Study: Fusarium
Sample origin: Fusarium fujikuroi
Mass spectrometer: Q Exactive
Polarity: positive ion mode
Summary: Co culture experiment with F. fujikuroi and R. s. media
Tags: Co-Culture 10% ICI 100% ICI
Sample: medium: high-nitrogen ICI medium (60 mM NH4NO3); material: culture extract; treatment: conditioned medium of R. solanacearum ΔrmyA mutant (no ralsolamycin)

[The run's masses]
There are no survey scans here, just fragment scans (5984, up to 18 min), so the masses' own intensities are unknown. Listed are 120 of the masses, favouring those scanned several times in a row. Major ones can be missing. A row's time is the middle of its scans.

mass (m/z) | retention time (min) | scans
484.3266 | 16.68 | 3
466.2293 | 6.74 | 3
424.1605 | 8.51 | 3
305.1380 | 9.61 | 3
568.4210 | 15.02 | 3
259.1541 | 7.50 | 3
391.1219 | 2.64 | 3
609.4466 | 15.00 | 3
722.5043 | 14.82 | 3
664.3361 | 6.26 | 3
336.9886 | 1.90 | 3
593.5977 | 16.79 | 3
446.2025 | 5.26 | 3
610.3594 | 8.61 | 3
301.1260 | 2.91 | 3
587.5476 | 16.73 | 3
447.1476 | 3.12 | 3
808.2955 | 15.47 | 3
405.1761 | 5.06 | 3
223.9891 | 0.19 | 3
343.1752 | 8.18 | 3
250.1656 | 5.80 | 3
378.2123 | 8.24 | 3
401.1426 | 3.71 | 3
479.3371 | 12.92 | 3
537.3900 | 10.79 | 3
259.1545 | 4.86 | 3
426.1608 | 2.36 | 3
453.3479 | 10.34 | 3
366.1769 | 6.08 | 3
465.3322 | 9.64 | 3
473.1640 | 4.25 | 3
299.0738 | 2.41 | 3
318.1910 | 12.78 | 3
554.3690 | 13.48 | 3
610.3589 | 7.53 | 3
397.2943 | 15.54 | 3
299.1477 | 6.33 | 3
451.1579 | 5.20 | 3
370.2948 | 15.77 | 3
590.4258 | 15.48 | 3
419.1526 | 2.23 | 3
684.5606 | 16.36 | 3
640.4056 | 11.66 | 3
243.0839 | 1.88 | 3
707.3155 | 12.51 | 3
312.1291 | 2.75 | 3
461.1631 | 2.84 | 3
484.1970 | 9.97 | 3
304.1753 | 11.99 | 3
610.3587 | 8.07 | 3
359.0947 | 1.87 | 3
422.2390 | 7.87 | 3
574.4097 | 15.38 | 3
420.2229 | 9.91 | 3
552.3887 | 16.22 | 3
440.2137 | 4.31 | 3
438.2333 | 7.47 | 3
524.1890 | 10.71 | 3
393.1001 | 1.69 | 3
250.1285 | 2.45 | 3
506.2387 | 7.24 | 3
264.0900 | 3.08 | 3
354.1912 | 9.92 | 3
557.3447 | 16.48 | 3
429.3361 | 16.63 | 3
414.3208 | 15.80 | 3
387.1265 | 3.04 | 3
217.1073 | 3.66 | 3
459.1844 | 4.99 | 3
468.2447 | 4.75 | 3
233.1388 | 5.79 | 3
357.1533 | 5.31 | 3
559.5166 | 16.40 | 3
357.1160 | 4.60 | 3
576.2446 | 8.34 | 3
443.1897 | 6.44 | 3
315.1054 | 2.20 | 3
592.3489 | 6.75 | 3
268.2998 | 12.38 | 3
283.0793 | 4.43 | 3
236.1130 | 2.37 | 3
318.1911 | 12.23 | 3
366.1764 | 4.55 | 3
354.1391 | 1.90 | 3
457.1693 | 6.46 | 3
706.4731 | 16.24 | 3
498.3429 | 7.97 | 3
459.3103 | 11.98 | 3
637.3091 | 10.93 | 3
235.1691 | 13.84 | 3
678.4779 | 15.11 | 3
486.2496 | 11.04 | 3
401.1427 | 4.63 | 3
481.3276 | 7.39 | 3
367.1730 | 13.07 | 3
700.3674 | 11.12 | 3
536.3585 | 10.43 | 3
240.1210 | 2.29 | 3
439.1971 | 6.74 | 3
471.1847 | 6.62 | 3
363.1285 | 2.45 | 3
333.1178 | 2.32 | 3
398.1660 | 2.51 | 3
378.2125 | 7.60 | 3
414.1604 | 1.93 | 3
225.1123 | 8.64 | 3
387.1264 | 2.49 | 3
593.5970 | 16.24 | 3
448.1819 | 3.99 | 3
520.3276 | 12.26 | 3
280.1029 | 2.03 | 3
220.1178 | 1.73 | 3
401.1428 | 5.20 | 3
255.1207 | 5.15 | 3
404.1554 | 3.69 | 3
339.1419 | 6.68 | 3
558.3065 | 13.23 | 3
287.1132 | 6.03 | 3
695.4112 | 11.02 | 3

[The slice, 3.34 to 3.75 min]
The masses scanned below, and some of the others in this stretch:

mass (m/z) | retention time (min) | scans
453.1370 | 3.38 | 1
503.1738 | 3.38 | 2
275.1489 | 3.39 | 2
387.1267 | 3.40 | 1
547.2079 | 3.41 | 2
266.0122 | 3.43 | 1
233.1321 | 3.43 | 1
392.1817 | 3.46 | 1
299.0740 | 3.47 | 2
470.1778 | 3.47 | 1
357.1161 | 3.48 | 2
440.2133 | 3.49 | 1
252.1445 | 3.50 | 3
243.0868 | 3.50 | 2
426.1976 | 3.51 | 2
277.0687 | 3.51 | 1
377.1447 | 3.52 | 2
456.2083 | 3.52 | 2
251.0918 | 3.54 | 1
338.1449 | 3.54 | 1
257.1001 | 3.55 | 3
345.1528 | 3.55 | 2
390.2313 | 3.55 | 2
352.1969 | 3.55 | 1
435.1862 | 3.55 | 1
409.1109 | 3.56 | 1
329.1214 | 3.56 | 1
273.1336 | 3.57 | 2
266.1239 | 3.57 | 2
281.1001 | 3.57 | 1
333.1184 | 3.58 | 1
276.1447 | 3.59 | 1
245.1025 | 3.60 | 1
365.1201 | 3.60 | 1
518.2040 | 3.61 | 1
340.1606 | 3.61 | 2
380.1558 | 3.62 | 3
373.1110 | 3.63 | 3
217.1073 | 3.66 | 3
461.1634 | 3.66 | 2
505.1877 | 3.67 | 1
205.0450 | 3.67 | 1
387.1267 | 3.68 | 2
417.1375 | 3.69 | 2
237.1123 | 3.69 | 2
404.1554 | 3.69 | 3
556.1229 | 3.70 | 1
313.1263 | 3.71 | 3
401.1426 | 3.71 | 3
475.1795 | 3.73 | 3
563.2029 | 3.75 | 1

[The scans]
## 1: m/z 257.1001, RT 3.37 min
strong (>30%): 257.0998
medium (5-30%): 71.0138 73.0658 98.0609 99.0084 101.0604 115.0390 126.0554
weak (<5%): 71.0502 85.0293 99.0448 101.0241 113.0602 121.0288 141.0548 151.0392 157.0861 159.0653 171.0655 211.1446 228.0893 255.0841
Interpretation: Small ions: 115.0390 C5H7O3+, 101.0604 C5H9O2+, 98.0609 C5H8NO+, 73.0658 C4H9O+, 71.0138 C3H3O2+.

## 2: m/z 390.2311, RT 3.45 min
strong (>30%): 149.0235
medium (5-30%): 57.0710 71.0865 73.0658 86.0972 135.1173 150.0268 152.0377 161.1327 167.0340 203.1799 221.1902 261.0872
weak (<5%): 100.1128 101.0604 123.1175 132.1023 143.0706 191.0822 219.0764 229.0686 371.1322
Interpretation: Small ions: 161.1327 C12H17+, 86.0972 C5H12N+, 73.0658 C4H9O+, 71.0865 C5H11+, 57.0710 C4H9+. Candidate ion formulas, none certain: C19H36NO5S+ 0.40.

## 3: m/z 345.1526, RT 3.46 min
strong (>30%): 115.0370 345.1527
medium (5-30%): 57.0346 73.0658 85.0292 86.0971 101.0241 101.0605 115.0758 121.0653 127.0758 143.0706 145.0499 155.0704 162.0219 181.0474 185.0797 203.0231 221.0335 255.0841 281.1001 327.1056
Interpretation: Small ions: 101.0605 C5H9O2+, 101.0241 C4H5O3+, 85.0292 C4H5O2+, 73.0658 C4H9O+, 57.0346 C3H5O+.

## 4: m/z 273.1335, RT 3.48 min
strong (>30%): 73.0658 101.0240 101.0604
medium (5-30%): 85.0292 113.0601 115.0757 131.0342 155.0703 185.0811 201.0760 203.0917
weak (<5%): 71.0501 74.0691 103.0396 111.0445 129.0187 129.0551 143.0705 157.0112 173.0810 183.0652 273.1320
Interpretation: Small ions: 101.0604 C5H9O2+, 101.0240 C4H5O3+, 85.0292 C4H5O2+, 73.0658 C4H9O+. Candidate ion formulas, none certain: C13H21O6+ 0.78. Top candidate: [M+H]+ of C13H20O6.

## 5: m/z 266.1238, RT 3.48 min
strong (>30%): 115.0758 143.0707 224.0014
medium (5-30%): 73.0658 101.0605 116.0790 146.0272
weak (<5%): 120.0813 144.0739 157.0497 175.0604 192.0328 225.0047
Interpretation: Assigned ions: 157.0497 C7H9O4+, 115.0758 C6H11O2+, 101.0605 C5H9O2+, 73.0658 C4H9O+. Ion formula probably C10H20NO7+. (p = 0.53)

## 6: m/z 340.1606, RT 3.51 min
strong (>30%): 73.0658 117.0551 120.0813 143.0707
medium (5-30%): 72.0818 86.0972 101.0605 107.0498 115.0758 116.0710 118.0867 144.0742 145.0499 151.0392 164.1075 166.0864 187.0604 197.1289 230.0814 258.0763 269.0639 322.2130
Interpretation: Small ions: 120.0813 C8H10N+, 118.0867 C5H12NO2+, 117.0551 C5H9O3+, 101.0605 C5H9O2+, 73.0658 C4H9O+. Possible markers: 120.0813 (phenylalanine immonium). Candidate ion formulas, none certain: C13H26NO9+ 0.44.

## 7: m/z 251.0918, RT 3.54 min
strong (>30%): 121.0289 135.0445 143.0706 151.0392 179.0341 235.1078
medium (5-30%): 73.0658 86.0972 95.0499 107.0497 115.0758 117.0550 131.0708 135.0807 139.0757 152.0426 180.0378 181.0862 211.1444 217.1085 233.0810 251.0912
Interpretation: Ion formula probably C13H15O5+. Another ion of the same compound would help confirm this. (p = 0.61)

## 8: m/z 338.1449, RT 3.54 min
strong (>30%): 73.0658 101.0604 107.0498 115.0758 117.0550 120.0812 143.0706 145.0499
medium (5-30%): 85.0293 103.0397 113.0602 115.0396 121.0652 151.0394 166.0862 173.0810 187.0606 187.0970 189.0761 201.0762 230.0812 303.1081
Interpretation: Precursor loses H2O + NH3 to 303.1081. Candidate ion formulas, none certain: C13H24NO9+ 0.72. If C13H24NO9+: fragment formulas: 145.0499 C6H9O4+, 117.0550 C5H9O3+, 101.0604 C5H9O2+, 73.0658 C4H9O+.

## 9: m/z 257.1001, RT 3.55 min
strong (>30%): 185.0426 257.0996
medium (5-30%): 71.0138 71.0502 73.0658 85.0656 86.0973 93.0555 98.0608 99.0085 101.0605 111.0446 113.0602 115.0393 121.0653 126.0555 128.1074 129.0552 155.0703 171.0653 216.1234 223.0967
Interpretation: Small ions: 101.0605 C5H9O2+, 98.0608 C5H8NO+, 86.0973 C5H12N+, 73.0658 C4H9O+, 71.0502 C4H7O+. Possible markers: 86.0973 (leucine or isoleucine immonium).

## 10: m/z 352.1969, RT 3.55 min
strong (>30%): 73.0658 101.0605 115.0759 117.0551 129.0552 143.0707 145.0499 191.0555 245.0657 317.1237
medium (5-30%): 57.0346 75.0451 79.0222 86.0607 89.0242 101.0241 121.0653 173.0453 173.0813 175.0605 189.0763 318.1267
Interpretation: Small ions: 117.0551 C5H9O3+, 101.0605 C5H9O2+, 101.0241 C4H5O3+, 73.0658 C4H9O+, 57.0346 C3H5O+. Candidate ion formulas, none certain: C15H30NO8+ 0.57.

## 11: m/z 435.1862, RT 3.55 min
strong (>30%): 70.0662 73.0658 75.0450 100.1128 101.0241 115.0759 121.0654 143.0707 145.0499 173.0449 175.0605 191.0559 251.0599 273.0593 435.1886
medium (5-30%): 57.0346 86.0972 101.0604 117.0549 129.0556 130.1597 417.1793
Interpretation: Precursor loses H2O to 417.1793. Ion formula probably C20H27N4O7+. Another ion of the same compound would help confirm this. (p = 0.51)

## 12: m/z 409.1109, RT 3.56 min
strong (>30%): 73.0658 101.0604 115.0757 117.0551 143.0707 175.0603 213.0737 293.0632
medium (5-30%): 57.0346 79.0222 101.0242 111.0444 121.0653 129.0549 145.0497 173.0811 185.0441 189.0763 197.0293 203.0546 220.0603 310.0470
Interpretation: Small ions: 117.0551 C5H9O3+, 101.0604 C5H9O2+, 101.0242 C4H5O3+, 73.0658 C4H9O+, 57.0346 C3H5O+.

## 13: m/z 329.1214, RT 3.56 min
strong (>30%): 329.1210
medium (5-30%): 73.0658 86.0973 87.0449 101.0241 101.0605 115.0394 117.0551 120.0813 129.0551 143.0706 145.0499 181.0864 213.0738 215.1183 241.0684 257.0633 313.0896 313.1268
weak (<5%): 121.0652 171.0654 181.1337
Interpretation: Small ions: 120.0813 C8H10N+, 115.0394 C5H7O3+, 101.0605 C5H9O2+, 101.0241 C4H5O3+, 73.0658 C4H9O+. Possible markers: 120.0813 (phenylalanine immonium).

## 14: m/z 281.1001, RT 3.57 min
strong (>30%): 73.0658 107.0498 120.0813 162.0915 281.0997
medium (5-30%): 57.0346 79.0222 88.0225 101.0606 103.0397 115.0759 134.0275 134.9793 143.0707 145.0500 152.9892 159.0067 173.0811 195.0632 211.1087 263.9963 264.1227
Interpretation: Small ions: 120.0813 C8H10N+, 103.0397 C4H7O3+, 101.0606 C5H9O2+, 73.0658 C4H9O+, 57.0346 C3H5O+. Possible markers: 120.0813 (phenylalanine immonium).

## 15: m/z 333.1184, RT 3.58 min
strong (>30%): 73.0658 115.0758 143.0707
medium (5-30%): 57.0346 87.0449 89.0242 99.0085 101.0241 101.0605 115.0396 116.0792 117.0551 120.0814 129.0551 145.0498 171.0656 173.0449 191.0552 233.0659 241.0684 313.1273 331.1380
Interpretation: Candidate ion formulas, none certain: C14H21O9+ 0.82. Top candidate: [M+H]+ of C14H20O9. If C14H21O9+: peaks explained: 117.0551 C5H9O3+, 115.0758 C6H11O2+, 101.0605 C5H9O2+, 73.0658 C4H9O+.

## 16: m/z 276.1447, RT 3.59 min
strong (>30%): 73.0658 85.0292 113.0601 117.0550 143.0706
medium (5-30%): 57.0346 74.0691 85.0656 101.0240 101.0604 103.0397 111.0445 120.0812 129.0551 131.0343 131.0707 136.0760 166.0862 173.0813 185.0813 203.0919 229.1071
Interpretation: Precursor loses C8H13NO5 to 73.0658. Ion formula probably C12H22NO6+. (p = 0.54)

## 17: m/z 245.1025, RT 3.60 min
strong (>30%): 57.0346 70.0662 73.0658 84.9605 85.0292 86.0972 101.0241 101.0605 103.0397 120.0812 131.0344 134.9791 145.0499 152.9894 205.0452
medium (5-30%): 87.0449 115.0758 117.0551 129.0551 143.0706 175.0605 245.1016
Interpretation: Small ions: 101.0605 C5H9O2+, 101.0241 C4H5O3+, 85.0292 C4H5O2+, 73.0658 C4H9O+, 70.0662 C4H8N+. Possible markers: 70.0662 (proline immonium).

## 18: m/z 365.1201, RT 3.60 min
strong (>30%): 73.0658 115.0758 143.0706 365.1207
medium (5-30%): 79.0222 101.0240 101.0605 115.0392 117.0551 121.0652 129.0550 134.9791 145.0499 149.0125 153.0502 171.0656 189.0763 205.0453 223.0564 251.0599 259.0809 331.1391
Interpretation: Likely formula C16H22O8 ([M+Na]+, ion C16H22NaO8+). (p = 0.77)

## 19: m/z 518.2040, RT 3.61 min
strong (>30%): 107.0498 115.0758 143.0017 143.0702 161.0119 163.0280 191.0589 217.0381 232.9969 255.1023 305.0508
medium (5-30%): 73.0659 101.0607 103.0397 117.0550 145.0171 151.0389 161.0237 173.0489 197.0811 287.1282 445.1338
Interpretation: Small ions: 117.0550 C5H9O3+, 107.0498 C7H7O+, 103.0397 C4H7O3+, 101.0607 C5H9O2+, 73.0659 C4H9O+. Candidate ion formulas, none certain: C26H32NO10+ 0.13.

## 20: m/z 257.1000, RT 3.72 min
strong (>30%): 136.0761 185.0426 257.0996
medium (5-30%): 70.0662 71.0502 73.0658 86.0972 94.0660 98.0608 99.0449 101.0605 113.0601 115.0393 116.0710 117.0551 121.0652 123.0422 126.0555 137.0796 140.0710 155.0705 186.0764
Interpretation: Small ions: 101.0605 C5H9O2+, 98.0608 C5H8NO+, 94.0660 C6H8N+, 73.0658 C4H9O+, 70.0662 C4H8N+. Possible markers: 70.0662 (proline immonium).

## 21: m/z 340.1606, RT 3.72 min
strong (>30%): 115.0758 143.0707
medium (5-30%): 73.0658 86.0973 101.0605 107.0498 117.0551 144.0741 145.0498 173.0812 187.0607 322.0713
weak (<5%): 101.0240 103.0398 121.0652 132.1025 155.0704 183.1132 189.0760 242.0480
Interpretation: Candidate ion formulas, none certain: C13H26NO9+ 0.65. If C13H26NO9+: assigned ions: 145.0498 C6H9O4+, 115.0758 C6H11O2+, 101.0605 C5H9O2+, 73.0658 C4H9O+.

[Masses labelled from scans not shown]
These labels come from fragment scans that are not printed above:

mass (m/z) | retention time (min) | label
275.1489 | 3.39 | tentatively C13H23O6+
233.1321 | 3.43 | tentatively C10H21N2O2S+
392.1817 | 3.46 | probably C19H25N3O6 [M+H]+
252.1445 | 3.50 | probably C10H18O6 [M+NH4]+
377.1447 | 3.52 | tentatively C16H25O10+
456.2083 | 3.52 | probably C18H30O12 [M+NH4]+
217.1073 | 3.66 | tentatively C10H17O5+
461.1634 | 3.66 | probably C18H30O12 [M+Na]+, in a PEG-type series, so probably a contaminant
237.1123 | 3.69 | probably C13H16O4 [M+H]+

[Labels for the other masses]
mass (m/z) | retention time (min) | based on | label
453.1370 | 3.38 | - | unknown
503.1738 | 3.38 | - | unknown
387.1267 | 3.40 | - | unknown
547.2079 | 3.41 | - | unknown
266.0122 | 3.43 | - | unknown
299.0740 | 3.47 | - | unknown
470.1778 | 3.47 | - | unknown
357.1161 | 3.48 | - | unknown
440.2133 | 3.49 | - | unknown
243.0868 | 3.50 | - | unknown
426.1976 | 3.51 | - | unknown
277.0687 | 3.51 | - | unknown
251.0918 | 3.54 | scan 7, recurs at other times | tentatively C13H15O5+ (perhaps background, or a peak's tail)
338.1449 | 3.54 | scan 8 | unknown
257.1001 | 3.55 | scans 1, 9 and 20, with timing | probably [M+Na]+ of the molecule that gives 252.1445 (C10H18O6)
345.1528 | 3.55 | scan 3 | unknown
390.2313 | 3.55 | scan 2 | unknown
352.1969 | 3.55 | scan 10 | unknown
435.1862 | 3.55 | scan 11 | tentatively C20H27N4O7+
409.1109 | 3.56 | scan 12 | unknown
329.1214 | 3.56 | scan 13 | unknown
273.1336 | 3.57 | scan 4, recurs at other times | unknown (perhaps background, or a peak's tail)
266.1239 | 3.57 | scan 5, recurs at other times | tentatively C10H20NO7+ (perhaps background, or a peak's tail)
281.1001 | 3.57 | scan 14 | unknown
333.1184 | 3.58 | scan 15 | unknown
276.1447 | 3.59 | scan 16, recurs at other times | tentatively C12H22NO6+ (perhaps background, or a peak's tail)
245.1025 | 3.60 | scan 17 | unknown
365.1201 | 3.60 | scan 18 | probably C16H22O8 [M+Na]+
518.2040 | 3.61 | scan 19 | unknown
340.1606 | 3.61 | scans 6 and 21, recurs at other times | unknown (perhaps background, or a peak's tail)
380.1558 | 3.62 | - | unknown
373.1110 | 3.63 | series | probably an ethoxylated polymer, in a series 44.026 Da apart in neutral mass
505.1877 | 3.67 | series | probably an ethoxylated polymer, in a series 44.026 Da apart in neutral mass
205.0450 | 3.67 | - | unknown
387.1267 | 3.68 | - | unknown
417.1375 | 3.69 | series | probably an ethoxylated polymer, in a series 44.026 Da apart in neutral mass
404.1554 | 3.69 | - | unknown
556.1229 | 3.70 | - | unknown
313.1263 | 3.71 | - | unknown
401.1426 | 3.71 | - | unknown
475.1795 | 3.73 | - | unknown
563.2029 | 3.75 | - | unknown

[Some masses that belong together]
- At 3.50 min, 2 masses probably come from one molecule, C10H18O6: 252.1445 [M+NH4]+ and 257.1001 [M+Na]+.